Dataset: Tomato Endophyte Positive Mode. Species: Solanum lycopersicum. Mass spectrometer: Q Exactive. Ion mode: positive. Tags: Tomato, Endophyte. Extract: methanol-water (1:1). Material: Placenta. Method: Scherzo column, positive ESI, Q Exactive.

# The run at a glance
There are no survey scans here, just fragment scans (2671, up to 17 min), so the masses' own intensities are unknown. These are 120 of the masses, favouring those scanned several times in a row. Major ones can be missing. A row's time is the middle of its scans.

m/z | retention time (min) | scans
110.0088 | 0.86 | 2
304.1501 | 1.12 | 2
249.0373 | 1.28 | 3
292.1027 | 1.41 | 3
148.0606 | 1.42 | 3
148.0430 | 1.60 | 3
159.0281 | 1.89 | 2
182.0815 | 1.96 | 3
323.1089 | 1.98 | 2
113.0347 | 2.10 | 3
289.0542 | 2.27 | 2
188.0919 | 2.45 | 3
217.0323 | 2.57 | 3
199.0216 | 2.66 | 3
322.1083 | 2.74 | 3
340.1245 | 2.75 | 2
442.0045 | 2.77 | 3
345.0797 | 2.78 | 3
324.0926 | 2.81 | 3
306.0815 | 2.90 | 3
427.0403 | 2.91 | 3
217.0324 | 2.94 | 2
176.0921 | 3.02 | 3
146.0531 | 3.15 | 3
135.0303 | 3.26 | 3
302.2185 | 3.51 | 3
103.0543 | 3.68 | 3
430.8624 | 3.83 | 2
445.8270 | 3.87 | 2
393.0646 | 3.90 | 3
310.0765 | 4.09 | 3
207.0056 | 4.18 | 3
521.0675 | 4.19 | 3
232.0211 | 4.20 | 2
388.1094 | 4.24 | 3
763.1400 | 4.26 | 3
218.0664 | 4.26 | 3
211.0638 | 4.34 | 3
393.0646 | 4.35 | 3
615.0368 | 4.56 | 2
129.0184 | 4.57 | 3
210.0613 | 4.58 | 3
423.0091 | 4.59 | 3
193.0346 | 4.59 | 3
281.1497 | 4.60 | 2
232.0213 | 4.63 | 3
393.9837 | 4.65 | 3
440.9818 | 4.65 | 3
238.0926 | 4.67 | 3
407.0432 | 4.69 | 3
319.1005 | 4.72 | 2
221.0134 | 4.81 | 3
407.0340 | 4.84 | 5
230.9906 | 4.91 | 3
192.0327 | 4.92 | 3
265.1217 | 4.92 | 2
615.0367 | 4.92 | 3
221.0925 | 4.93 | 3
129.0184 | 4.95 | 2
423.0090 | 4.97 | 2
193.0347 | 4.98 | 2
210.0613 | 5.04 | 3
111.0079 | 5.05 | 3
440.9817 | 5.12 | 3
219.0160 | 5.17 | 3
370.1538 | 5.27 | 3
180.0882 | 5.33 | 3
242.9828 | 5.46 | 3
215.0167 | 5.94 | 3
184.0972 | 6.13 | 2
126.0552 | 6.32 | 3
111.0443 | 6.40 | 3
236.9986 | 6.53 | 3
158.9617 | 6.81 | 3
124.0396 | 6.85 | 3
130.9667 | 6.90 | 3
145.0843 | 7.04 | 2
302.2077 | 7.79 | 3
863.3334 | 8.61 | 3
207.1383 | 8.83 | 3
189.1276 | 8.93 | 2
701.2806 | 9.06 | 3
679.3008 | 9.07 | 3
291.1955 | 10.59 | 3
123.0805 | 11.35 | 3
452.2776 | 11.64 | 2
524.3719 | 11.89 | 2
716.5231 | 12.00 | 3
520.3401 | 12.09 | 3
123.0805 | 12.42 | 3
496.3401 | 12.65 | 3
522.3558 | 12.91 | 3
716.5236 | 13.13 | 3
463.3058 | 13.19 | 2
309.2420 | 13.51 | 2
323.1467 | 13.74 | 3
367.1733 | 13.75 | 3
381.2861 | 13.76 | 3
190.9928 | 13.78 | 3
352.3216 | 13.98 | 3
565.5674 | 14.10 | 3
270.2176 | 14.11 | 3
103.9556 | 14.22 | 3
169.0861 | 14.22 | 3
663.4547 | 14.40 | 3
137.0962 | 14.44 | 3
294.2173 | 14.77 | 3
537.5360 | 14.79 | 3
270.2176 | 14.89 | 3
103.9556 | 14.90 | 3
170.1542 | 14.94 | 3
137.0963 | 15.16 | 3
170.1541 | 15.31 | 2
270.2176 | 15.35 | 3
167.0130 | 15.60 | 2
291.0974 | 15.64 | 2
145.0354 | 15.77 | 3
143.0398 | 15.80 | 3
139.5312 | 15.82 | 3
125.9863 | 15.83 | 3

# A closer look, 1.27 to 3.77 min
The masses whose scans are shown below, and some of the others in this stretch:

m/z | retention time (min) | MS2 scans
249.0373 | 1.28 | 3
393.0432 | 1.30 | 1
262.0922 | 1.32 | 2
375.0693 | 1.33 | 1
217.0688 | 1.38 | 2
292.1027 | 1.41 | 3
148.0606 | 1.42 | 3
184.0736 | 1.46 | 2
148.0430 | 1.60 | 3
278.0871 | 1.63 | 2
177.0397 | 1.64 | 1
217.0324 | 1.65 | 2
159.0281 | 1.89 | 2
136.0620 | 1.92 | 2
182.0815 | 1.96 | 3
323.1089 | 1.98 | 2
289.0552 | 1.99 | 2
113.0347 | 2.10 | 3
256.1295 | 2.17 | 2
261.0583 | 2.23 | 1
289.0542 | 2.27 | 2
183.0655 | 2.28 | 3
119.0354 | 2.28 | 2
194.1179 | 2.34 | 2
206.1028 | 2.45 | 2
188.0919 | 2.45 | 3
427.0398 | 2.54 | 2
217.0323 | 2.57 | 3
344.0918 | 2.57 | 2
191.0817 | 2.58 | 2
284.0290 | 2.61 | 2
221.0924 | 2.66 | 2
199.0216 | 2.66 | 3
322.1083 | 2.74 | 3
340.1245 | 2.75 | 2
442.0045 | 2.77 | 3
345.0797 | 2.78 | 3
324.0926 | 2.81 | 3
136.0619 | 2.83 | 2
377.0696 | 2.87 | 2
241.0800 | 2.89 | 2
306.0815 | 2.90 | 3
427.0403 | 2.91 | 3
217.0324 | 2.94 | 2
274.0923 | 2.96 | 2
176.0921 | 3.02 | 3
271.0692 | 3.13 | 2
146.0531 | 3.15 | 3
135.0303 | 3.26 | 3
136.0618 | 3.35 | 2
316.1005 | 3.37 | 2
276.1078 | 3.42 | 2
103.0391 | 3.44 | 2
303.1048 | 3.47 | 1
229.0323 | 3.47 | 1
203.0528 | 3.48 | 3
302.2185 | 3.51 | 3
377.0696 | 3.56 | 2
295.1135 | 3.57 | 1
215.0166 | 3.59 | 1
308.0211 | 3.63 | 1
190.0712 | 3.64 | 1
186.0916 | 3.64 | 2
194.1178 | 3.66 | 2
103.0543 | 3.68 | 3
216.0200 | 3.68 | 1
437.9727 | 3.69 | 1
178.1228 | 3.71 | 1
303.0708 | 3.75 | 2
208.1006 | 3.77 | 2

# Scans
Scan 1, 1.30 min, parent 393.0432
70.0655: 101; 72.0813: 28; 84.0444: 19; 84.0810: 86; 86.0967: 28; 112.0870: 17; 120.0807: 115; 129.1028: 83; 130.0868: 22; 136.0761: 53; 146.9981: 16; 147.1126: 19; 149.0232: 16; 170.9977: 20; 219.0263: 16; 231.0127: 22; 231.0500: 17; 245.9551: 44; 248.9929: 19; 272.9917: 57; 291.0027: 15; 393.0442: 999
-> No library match. No formula scored well. Small ions: 147.1126 C6H15N2O2+, 136.0761 C8H10NO+, 130.0868 C6H12NO2+, 129.1028 C6H13N2O+, 120.0807 C8H10N+, 112.0870 C5H10N3+, 86.0967 C5H12N+, 84.0810 C5H10N+, 84.0444 C4H6NO+, 72.0813 C4H10N+, 70.0655 C4H8N+. Often a marker: 136.0761 (tyrosine immonium), 120.0807 (phenylalanine immonium), 86.0967 (leucine or isoleucine immonium); isomers are possible.

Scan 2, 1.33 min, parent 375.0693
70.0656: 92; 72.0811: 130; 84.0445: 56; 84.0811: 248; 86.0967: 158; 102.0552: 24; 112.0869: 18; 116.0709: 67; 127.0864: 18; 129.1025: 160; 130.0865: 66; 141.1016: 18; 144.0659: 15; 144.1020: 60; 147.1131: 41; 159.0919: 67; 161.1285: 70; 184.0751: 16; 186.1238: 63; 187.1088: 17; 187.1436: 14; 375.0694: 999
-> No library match. No formula scored well. Small ions: 159.0919 C10H11N2+, 147.1131 C6H15N2O2+, 144.0659 C6H10NO3+, 130.0865 C6H12NO2+, 129.1025 C6H13N2O+, 116.0709 C5H10NO2+, 112.0869 C5H10N3+, 102.0552 C4H8NO2+, 86.0967 C5H12N+, 84.0811 C5H10N+, 84.0445 C4H6NO+, 72.0811 C4H10N+, 70.0656 C4H8N+. Often a marker: 159.0919 (tryptophan immonium), 84.0811 (lysine or pipecolate immonium), 84.0445 (glutamate or glutamine fragment); isomers are possible.

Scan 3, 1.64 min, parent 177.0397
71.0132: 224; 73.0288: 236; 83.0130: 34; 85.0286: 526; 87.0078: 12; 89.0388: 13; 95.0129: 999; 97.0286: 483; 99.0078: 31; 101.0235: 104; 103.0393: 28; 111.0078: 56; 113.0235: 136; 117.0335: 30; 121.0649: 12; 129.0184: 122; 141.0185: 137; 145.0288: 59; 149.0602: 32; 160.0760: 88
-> [M+H]+ of C6H8O6. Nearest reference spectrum Ascorbic acid, O=C1OC(C(O)CO)C(O)=C1O; the fit is partial, so an isomer is as likely. Ambiguous: OCC(O)c1oc(O)c(O)c1O fits too. Belongs to Organoheterocyclic compounds > Dihydrofurans.
Annotated peaks:
- 71.0132 C3H3O2+
- 73.0288 C3H5O2+
- 83.0130 C4H3O2+ loss of C2H6O4
- 85.0286 C4H5O2+ loss of C2H4O4
- 87.0078 C3H3O3+ loss of C3H6O3
- 95.0129 C5H3O2+
- 97.0286 C5H5O2+ loss of CH4O4
- 101.0235 C4H5O3+ loss of C2H4O3
- 111.0078 C5H3O3+
- 113.0235 C5H5O3+ loss of CH2O2 + H2O
- 129.0184 C5H5O4+ loss of CH4O2
- 141.0185 C6H5O4+ loss of 2 H2O

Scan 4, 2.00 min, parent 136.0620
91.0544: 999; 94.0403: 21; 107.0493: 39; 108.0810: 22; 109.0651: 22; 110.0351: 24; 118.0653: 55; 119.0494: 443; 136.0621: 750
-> Ion formula C5H6N5+; adduct and structure open. Some main peaks are unassigned, so the spectrum may be mixed.

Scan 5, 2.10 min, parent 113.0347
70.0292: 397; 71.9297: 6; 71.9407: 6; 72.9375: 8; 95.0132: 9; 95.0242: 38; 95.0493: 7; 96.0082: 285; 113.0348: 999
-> Likely Uracil, O=c1cc[nH]c(=O)[nH]1 (C4H4N2O2, [M+H]+). Class: Diazines.
Annotated peaks:
- 70.0292 C3H4NO+ loss of HNCO
- 95.0242 C4H3N2O+ loss of H2O
- 96.0082 C4H2NO2+ loss of NH3
- 113.0348 C4H5N2O2+ precursor
Structure candidates for C4H4N2O2 [M+H]+, most likely first:
- Uracil, O=c1cc[nH]c(=O)[nH]1 (79%)
- none of these (21%)

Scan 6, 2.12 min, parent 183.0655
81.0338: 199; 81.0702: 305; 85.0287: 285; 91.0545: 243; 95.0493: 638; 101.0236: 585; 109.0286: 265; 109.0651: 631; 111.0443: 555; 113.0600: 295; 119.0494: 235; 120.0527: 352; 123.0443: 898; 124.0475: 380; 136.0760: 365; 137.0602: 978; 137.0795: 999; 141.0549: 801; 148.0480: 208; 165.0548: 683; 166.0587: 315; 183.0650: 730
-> Ion C9H11O4+, likely [M+H]+ of C9H10O4; structure open.
Annotated peaks:
- 81.0338 C5H5O+
- 81.0702 C6H9+
- 85.0287 C4H5O2+ loss of C5H6O2
- 91.0545 C7H7+ loss of C2H4O4
- 95.0493 C6H7O+ loss of C3H4O3
- 101.0236 C4H5O3+ loss of C5H6O
- 109.0286 C6H5O2+ loss of C3H6O2
- 109.0651 C7H9O+ loss of C2H2O3
- 111.0443 C6H7O2+ loss of C3H4O2
- 113.0600 C6H9O2+ loss of C3H2O2
- 119.0494 C8H7O+ loss of CH2O2 + H2O
- 123.0443 C7H7O2+ loss of C2H4O2
- 137.0602 C8H9O2+ loss of CH2O2
- 141.0549 C7H9O3+ loss of C2H2O
- 165.0548 C9H9O3+ loss of H2O
- 183.0650 C9H11O4+ precursor

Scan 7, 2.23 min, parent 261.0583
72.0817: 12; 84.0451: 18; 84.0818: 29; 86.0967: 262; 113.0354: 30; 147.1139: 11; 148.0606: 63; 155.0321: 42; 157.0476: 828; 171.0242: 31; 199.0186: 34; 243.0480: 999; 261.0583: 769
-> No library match. No formula scored well. Mass differences fit H2O to 243.0480.

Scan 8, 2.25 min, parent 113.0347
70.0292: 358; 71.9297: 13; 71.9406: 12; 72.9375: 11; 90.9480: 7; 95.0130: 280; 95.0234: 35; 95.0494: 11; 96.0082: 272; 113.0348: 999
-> Likely Uracil, O=c1cc[nH]c(=O)[nH]1 (C4H4N2O2, [M+H]+). Class: Diazines.
Annotated peaks:
- 70.0292 C3H4NO+ loss of HNCO
- 95.0234 C4H3N2O+ loss of H2O
- 96.0082 C4H2NO2+ loss of NH3
- 113.0348 C4H5N2O2+ precursor
Structure candidates for C4H4N2O2 [M+H]+, most likely first:
- Uracil, O=c1cc[nH]c(=O)[nH]1 (78%)
- none of these (22%)

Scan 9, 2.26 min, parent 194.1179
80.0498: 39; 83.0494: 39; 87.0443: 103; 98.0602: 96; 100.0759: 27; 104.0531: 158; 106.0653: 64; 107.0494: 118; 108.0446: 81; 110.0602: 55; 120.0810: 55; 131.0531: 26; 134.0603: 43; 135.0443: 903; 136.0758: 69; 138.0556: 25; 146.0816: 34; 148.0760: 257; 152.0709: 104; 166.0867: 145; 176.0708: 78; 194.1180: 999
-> Ion C11H16NO2+, likely [M+H]+ of C11H15NO2; structure open.
Annotated peaks:
- 80.0498 C5H6N+
- 83.0494 C5H7O+
- 87.0443 C4H7O2+
- 98.0602 C5H8NO+ loss of C6H8O
- 106.0653 C7H8N+ loss of C4H8O2
- 107.0494 C7H7O+ loss of C4H9NO
- 108.0446 C6H6NO+ loss of C5H10O
- 110.0602 C6H8NO+ loss of C5H8O
- 120.0810 C8H10N+ loss of C3H6O2
- 134.0603 C8H8NO+ loss of C3H8O
- 135.0443 C8H7O2+ loss of C3H9N
- 136.0758 C8H10NO+ loss of C3H6O
- 148.0760 C9H10NO+ loss of C2H6O
- 152.0709 C8H10NO2+ loss of C3H6
- 166.0867 C9H12NO2+ loss of C2H4
- 194.1180 C11H16NO2+ precursor
Structure candidates, most likely first:
- isoproterenol, CC(C)NCC(O)c1ccc(O)c(O)c1 as [M+H-H2O]+ (5%)
- 2-phenyl-2-(propylamino)acetic acid, CCCNC(C(=O)O)c1ccccc1 as [M+H]+ (5%)
- 2-phenyl-2-(propan-2-ylamino)acetic acid, CC(C)NC(C(=O)O)c1ccccc1 as [M+H]+ (3%)
- none of these (87%)

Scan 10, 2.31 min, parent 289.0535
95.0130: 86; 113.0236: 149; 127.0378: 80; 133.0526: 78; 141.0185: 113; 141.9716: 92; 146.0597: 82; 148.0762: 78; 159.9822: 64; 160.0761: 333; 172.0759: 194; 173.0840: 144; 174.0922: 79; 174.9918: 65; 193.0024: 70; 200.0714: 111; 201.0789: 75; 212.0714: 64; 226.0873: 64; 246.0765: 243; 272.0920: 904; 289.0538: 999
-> Likely calcium adduct ion: CaC9H17N2O4S+.

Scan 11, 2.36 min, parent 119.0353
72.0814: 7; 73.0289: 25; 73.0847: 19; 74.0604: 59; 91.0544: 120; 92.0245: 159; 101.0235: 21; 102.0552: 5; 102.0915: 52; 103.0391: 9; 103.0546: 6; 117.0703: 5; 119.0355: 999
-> Ion formula C5H3N4+; adduct and structure open. This scan alone may not settle the call.

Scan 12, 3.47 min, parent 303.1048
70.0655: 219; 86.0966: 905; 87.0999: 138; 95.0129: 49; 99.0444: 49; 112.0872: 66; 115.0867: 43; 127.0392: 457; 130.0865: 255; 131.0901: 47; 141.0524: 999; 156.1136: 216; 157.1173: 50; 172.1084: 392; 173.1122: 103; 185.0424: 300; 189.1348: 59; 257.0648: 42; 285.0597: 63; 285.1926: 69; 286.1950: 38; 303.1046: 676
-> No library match. No formula scored well. Mass differences fit C6H10O5 to 141.0524. Small ions: 130.0865 C6H12NO2+, 127.0392 C6H7O3+, 86.0966 C5H12N+, 70.0655 C4H8N+. Often a marker: 86.0966 (leucine or isoleucine immonium), 70.0655 (proline immonium); isomers are possible.

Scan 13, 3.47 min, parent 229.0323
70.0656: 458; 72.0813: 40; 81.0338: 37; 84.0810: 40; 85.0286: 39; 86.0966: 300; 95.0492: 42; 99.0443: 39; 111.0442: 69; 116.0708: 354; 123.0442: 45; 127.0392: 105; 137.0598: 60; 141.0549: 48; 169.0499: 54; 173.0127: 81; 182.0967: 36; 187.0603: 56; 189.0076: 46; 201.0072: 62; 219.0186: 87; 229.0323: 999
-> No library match. No formula scored well. Small ions: 127.0392 C6H7O3+, 99.0443 C5H7O2+, 85.0286 C4H5O2+.

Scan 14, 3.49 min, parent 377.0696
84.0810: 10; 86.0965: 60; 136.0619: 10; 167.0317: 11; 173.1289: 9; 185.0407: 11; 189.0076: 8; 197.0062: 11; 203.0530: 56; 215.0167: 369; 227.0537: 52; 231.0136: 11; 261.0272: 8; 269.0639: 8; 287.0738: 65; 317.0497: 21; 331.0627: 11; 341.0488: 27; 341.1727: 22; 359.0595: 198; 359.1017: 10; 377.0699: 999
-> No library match. No formula scored well. Mass differences fit H2O to 359.0595, C6H10O5 to 215.0167. Small ions: 86.0965 C5H12N+. Often a marker: 86.0965 (leucine or isoleucine immonium); isomers are possible.

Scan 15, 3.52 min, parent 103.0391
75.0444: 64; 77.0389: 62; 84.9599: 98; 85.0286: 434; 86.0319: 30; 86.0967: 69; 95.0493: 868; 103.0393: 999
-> Ion C4H7O3+, likely [M+H]+ of C4H6O3; structure open.

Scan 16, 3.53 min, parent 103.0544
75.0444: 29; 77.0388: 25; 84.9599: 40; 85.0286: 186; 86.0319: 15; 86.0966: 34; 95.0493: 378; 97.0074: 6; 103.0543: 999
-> Best ion formula, uncertain: C8H7+. This scan alone may not settle the call.

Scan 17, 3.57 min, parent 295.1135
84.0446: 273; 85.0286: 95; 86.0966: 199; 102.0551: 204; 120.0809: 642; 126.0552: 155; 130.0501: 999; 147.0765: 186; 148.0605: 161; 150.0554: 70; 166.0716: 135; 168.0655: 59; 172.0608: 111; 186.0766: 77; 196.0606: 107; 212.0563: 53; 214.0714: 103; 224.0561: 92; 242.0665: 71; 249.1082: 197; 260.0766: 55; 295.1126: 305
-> Best ion formula, uncertain: C10H19N2O8+. Class: Carboxylic acids and derivatives.
Annotated peaks:
- 84.0446 C4H6NO+
- 85.0286 C4H5O2+
- 86.0966 C5H12N+
- 102.0551 C4H8NO2+
- 120.0809 C8H10N+
- 126.0552 C6H8NO2+
- 130.0501 C5H8NO3+
- 147.0765 C5H11N2O3+
- 148.0605 C5H10NO4+
- 150.0554 C8H8NO2+
- 166.0716 C5H12NO5+
- 168.0655 C8H10NO3+
- 172.0608 C7H10NO4+
- 186.0766 C8H12NO4+
- 196.0606 C9H10NO4+
- 212.0563 C9H10NO5+
- 214.0714 C9H12NO5+
- 224.0561 C10H10NO5+
- 242.0665 C10H12NO6+ loss of 2 H2O + NH3
- 249.1082 C9H17N2O6+ loss of CH2O2
- 260.0766 C10H14NO7+ loss of H2O + NH3
- 295.1126 C10H19N2O8+ precursor

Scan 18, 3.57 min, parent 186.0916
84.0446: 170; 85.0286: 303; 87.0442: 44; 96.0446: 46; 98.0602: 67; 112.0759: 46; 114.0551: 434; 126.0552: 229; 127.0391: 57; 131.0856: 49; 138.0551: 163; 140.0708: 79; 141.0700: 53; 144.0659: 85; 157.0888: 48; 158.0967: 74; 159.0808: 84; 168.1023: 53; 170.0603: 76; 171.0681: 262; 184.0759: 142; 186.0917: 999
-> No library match. No formula scored well. Mass differences fit HCN to 159.0808, CO to 158.0967, CH3NO to 141.0700. Small ions: 158.0967 C11H12N+, 141.0700 C11H9+, 131.0856 C10H11+.

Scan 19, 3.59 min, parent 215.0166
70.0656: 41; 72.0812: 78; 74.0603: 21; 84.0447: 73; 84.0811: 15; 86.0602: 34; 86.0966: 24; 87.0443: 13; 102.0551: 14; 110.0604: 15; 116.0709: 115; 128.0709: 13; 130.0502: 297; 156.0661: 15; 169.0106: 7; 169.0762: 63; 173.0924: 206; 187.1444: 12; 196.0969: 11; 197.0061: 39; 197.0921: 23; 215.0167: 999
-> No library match. No formula scored well. Mass differences fit H2O to 197.0061.

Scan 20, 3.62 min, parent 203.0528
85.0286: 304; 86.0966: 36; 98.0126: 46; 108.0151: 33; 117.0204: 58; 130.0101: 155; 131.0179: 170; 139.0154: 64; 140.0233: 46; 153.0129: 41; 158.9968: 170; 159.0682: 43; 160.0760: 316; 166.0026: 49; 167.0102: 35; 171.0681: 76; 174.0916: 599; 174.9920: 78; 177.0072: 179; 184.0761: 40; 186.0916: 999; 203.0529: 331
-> Best ion formula, uncertain: C6H12NaO6+. This scan alone may not settle the call. Some main peaks are unassigned, so the spectrum may be mixed.

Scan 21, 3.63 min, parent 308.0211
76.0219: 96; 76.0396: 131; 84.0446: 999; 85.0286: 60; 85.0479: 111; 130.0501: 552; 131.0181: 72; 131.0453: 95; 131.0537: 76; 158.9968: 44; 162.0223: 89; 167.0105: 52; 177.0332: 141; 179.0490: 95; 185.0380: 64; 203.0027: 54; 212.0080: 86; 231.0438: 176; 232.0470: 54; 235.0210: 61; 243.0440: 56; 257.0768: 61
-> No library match. No formula scored well. Small ions: 85.0286 C4H5O2+, 84.0446 C4H6NO+, 76.0396 C2H6NO2+. Often a marker: 84.0446 (glutamate or glutamine fragment); isomers are possible.

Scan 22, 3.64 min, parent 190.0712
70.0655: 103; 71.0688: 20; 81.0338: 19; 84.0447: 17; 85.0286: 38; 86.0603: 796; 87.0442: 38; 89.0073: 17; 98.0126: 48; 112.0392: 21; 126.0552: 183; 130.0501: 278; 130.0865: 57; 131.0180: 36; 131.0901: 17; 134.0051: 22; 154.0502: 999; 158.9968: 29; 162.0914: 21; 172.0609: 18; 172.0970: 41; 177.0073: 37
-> Ion C7H12NO5+, likely [M+H]+ of C7H11NO5; structure open. Class: Carboxylic acids and derivatives.
Annotated peaks:
- 70.0655 C4H8N+
- 86.0603 C4H8NO+
- 126.0552 C6H8NO2+ loss of CH2O2 + H2O
- 130.0501 C5H8NO3+ loss of C2H4O2
- 154.0502 C7H8NO3+ loss of 2 H2O
Structure candidates for C7H11NO5 [M+H]+, most likely first:
- 4-[(2-carboxyacetyl)amino]butanoic acid, O=C(O)CCCNC(=O)CC(=O)O (in silico) (16%)
- O=C(O)CCCNC(=O)C(=O)CO (in silico) (3%)
- none of these (81%)

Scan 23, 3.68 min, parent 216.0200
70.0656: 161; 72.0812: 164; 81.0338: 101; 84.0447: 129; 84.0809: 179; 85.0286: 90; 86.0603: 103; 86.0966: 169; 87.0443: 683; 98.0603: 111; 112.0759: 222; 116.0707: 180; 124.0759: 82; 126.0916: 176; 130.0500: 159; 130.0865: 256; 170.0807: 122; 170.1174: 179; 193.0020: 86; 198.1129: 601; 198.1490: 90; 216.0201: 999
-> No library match. No formula scored well.

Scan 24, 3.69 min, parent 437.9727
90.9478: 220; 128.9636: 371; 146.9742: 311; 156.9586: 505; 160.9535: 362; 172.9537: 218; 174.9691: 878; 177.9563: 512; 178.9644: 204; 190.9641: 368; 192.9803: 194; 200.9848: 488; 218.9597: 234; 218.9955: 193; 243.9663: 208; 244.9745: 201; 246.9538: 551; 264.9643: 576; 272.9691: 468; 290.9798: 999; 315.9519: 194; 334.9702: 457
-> Reads as inorganic or metal-containing ion.

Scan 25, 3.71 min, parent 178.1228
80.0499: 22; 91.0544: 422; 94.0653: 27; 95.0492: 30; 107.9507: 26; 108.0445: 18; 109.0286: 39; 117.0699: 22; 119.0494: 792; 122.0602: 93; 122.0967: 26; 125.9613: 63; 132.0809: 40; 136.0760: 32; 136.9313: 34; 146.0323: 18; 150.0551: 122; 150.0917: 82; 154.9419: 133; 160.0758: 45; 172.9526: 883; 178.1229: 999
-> Best ion formula, uncertain: C11H16NO+.
Annotated peaks:
- 91.0544 C7H7+ loss of C4H9NO
- 119.0494 C8H7O+ loss of C3H9N
- 122.0602 C7H8NO+ loss of C4H8
- 132.0809 C9H10N+ loss of C2H6O
- 150.0917 C9H12NO+ loss of C2H4
- 178.1229 C11H16NO+ precursor
Structure candidates for C11H16NO [M]+, most likely first:
- trimethyl(phenacyl)azanium, C[N+](C)(C)CC(=O)c1ccccc1 (10%)
- (2-formylphenyl)methyl-trimethylazanium, C[N+](C)(C)Cc1ccccc1C=O (8%)
- [(E)-2-(4-hydroxyphenyl)ethenyl]-trimethylazanium, C[N+](C)(C)C=Cc1ccc(O)cc1 (8%)
- trimethyl-(4-methylbenzoyl)azanium, Cc1ccc(C(=O)[N+](C)(C)C)cc1 (4%)
- none of these (70%)

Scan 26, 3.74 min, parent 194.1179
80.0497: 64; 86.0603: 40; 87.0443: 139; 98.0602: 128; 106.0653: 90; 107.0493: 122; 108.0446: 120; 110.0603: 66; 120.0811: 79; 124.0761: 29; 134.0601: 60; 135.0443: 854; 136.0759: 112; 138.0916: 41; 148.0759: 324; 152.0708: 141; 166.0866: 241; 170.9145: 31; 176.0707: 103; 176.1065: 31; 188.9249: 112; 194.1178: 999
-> Ion C11H16NO2+, likely [M+H]+ of C11H15NO2; structure open.
Annotated peaks:
- 80.0497 C5H6N+
- 86.0603 C4H8NO+
- 87.0443 C4H7O2+
- 98.0602 C5H8NO+ loss of C6H8O
- 106.0653 C7H8N+ loss of C4H8O2
- 107.0493 C7H7O+ loss of C4H9NO
- 108.0446 C6H6NO+ loss of C5H10O
- 110.0603 C6H8NO+ loss of C5H8O
- 120.0811 C8H10N+ loss of C3H6O2
- 134.0601 C8H8NO+ loss of C3H8O
- 135.0443 C8H7O2+ loss of C3H9N
- 136.0759 C8H10NO+ loss of C3H6O
- 138.0916 C8H12NO+ loss of C3H4O
- 148.0759 C9H10NO+ loss of C2H6O
- 152.0708 C8H10NO2+ loss of C3H6
- 166.0866 C9H12NO2+ loss of C2H4
- 194.1178 C11H16NO2+ precursor
Structure candidates, most likely first:
- isoproterenol, CC(C)NCC(O)c1ccc(O)c(O)c1 as [M+H-H2O]+ (5%)
- 2-phenyl-2-(propylamino)acetic acid, CCCNC(C(=O)O)c1ccccc1 as [M+H]+ (5%)
- 2-phenyl-2-(propan-2-ylamino)acetic acid, CC(C)NC(C(=O)O)c1ccccc1 as [M+H]+ (3%)
- none of these (87%)

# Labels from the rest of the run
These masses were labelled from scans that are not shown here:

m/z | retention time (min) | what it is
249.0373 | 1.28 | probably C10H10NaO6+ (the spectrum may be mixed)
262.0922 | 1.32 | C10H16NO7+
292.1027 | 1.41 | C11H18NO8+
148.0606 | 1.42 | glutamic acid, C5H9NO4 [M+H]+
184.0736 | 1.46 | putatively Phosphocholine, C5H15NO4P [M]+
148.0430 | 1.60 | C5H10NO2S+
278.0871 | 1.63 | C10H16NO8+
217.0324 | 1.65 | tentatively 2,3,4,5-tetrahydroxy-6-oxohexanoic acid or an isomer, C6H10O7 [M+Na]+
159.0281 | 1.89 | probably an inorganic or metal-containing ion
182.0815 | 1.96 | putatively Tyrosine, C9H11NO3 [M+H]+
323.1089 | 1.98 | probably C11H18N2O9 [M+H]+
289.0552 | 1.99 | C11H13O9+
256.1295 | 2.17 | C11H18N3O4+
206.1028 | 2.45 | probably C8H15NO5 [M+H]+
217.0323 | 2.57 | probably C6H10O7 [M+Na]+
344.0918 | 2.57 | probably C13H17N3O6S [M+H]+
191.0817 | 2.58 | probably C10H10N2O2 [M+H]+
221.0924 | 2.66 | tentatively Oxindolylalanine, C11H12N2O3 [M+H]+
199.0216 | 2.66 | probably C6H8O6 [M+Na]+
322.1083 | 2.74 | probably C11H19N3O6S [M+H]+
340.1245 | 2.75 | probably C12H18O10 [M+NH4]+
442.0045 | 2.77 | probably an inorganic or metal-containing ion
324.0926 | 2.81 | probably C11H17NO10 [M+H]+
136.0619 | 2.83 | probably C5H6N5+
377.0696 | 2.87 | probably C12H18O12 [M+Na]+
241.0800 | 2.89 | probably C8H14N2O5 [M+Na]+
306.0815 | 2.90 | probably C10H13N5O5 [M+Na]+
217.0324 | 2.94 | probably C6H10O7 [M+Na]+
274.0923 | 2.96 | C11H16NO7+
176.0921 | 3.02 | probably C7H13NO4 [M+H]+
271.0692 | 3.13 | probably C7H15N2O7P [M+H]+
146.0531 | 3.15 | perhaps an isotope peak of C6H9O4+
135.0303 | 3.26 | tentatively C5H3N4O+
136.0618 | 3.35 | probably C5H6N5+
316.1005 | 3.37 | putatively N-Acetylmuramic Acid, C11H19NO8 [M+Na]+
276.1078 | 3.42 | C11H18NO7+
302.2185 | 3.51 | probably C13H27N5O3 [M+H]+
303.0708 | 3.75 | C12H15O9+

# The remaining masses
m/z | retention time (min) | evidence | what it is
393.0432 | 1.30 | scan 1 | not assigned
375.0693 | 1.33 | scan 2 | not assigned
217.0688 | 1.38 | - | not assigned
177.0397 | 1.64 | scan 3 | tentatively Ascorbic acid or an isomer, C6H8O6 [M+H]+
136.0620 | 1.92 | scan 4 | probably C5H6N5+ (the spectrum may be mixed)
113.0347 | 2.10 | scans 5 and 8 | likely Uracil, C4H4N2O2 [M+H]+
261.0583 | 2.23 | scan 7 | not assigned
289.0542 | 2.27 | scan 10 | probably a calcium adduct ion
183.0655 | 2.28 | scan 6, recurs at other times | probably C9H10O4 [M+H]+ (perhaps background, or a peak's tail)
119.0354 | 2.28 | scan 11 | probably C5H3N4+
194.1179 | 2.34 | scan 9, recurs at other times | probably C11H15NO2 [M+H]+ (perhaps background, or a peak's tail)
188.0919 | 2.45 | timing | probably [M+H-H2O]+ of the molecule that gives 206.1028 (C8H15NO5)
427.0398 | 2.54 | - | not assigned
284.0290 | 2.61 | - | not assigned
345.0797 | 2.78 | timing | probably [M+Na]+ of the molecule that gives 340.1245 (C12H18O10)
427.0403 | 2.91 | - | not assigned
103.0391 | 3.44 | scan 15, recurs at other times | probably C4H6O3 [M+H]+ (perhaps background, or a peak's tail)
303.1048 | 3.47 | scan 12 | not assigned
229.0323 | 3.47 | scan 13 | not assigned
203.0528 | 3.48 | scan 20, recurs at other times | tentatively C6H12NaO6+ (the spectrum may be mixed) (perhaps background, or a peak's tail)
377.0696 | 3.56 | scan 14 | not assigned
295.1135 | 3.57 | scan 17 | tentatively C10H19N2O8+
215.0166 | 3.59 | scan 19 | not assigned
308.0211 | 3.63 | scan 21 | not assigned
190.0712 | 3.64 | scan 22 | probably C7H11NO5 [M+H]+
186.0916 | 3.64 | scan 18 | not assigned
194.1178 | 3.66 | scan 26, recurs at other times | probably C11H15NO2 [M+H]+ (perhaps background, or a peak's tail)
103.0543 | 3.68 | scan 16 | tentatively C8H7+
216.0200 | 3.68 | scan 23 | not assigned
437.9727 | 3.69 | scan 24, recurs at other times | probably an inorganic or metal-containing ion (perhaps background, or a peak's tail)
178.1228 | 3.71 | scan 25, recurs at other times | tentatively C11H16NO+ (perhaps background, or a peak's tail)
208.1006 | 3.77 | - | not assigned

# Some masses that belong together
- At 2.45 min, 2 masses probably come from one molecule, C8H15NO5: 206.1028 [M+H]+ and 188.0919 [M+H-H2O]+.
- At 2.75 min, 2 masses probably come from one molecule, C12H18O10: 340.1245 [M+NH4]+ and 345.0797 [M+Na]+.